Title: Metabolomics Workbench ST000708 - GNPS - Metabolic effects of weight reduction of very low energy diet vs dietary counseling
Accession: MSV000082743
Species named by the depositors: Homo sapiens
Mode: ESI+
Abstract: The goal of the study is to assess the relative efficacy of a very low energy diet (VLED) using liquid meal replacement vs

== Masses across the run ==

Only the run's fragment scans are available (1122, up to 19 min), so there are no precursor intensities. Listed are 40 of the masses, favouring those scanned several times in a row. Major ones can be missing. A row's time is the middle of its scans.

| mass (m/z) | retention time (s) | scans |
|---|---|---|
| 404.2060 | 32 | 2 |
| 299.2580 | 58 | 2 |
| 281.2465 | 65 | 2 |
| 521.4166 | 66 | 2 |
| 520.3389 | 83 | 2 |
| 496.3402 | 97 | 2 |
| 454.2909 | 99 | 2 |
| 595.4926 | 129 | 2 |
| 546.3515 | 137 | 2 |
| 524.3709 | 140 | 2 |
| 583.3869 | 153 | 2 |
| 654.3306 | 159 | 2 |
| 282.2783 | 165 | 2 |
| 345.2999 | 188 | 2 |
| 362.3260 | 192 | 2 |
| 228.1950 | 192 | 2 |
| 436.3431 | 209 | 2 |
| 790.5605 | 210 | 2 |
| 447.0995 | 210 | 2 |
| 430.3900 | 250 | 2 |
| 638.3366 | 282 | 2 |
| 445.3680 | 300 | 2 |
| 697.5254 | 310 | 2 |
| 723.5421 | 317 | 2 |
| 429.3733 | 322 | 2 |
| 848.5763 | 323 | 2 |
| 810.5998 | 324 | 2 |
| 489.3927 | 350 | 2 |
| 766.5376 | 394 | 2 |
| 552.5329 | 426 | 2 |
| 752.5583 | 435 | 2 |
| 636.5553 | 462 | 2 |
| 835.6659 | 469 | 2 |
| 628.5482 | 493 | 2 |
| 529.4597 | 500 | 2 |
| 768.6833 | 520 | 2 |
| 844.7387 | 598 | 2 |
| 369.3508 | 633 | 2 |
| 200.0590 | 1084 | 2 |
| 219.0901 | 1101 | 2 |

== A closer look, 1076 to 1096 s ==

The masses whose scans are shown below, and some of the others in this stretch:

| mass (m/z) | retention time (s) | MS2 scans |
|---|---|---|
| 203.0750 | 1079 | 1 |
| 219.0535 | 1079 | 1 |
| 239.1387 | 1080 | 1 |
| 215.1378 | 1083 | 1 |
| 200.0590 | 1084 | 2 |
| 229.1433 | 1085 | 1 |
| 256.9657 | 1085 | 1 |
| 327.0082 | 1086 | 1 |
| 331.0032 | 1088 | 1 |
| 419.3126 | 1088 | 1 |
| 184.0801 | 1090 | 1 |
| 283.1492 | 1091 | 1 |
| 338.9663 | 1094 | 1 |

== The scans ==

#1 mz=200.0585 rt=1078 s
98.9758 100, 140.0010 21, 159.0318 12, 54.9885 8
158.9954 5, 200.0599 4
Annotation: Likely calcium adduct ion: CaC7H14NO3+.

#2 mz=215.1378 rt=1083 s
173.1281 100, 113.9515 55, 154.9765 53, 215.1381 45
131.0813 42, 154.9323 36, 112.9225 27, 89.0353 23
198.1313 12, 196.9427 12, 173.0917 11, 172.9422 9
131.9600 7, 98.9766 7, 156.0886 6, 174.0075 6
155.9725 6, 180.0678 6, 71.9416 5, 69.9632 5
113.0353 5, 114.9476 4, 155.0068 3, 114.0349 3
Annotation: Losses from the precursor: C2H2O to 173.1281, C3H6 to 173.0917.

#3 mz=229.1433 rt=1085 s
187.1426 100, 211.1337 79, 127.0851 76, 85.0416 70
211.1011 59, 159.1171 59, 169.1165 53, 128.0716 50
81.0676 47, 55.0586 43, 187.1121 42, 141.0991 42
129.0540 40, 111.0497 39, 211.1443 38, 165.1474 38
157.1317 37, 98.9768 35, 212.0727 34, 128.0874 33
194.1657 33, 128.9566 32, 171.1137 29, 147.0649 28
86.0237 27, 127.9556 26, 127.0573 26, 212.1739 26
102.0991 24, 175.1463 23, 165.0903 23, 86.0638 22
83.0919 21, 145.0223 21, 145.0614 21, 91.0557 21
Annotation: Unknown.

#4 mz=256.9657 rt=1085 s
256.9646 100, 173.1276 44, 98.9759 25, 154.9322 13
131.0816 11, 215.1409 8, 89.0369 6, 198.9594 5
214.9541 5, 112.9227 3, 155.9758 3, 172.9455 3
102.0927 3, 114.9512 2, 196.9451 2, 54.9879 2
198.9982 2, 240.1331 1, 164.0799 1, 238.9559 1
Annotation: Reads as inorganic or metal-containing ion.

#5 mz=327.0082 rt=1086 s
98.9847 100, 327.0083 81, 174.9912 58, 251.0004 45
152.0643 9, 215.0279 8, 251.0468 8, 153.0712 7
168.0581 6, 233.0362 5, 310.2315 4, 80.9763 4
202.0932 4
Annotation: Ion formula C9H19Cl3O4P+; adduct and structure open. This scan alone may not settle the call.

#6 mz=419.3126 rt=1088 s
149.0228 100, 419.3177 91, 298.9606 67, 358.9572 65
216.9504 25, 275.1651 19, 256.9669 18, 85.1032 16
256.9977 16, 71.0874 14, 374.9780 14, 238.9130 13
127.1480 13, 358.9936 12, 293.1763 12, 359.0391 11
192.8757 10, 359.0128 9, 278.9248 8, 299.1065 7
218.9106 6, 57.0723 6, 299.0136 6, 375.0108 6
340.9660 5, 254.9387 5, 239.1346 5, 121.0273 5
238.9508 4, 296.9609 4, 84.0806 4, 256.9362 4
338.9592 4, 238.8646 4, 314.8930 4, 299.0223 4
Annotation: Ion formula probably C26H43O4+. This scan alone may not settle the call. Some main peaks are unassigned, so the spectrum may be mixed.

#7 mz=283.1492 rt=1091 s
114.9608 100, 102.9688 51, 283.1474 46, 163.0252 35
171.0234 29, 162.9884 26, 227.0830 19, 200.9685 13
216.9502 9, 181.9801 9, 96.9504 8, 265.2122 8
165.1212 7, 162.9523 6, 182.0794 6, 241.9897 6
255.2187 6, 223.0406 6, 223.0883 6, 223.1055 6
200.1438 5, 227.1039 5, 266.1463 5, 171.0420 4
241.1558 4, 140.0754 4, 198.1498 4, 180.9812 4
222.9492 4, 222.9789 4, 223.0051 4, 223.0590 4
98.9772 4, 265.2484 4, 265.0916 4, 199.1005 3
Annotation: Ion formula probably C12H28O3PS+.

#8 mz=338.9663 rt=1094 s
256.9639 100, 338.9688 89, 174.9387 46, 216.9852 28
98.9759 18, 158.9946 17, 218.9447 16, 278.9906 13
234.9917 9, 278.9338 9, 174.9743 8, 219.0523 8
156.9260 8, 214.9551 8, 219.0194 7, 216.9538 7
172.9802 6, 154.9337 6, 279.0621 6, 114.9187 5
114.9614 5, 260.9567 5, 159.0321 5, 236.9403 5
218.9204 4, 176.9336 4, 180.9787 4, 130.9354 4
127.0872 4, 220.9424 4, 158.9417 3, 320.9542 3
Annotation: Reads as inorganic or metal-containing ion. This scan alone may not settle the call.

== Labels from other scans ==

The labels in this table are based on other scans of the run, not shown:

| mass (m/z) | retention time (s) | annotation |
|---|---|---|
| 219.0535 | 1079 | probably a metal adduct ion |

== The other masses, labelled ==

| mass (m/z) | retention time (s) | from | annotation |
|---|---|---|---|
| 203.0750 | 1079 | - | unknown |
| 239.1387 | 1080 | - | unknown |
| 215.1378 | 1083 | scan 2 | unknown |
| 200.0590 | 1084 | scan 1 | probably a calcium adduct ion |
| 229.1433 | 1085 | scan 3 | unknown |
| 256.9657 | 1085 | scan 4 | probably an inorganic or metal-containing ion |
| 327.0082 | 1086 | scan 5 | probably C9H19Cl3O4P+ |
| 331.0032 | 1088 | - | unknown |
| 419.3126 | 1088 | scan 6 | tentatively C26H43O4+ (the spectrum may be mixed) |
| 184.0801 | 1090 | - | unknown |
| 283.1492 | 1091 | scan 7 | tentatively C12H28O3PS+ |
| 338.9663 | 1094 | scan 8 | probably an inorganic or metal-containing ion |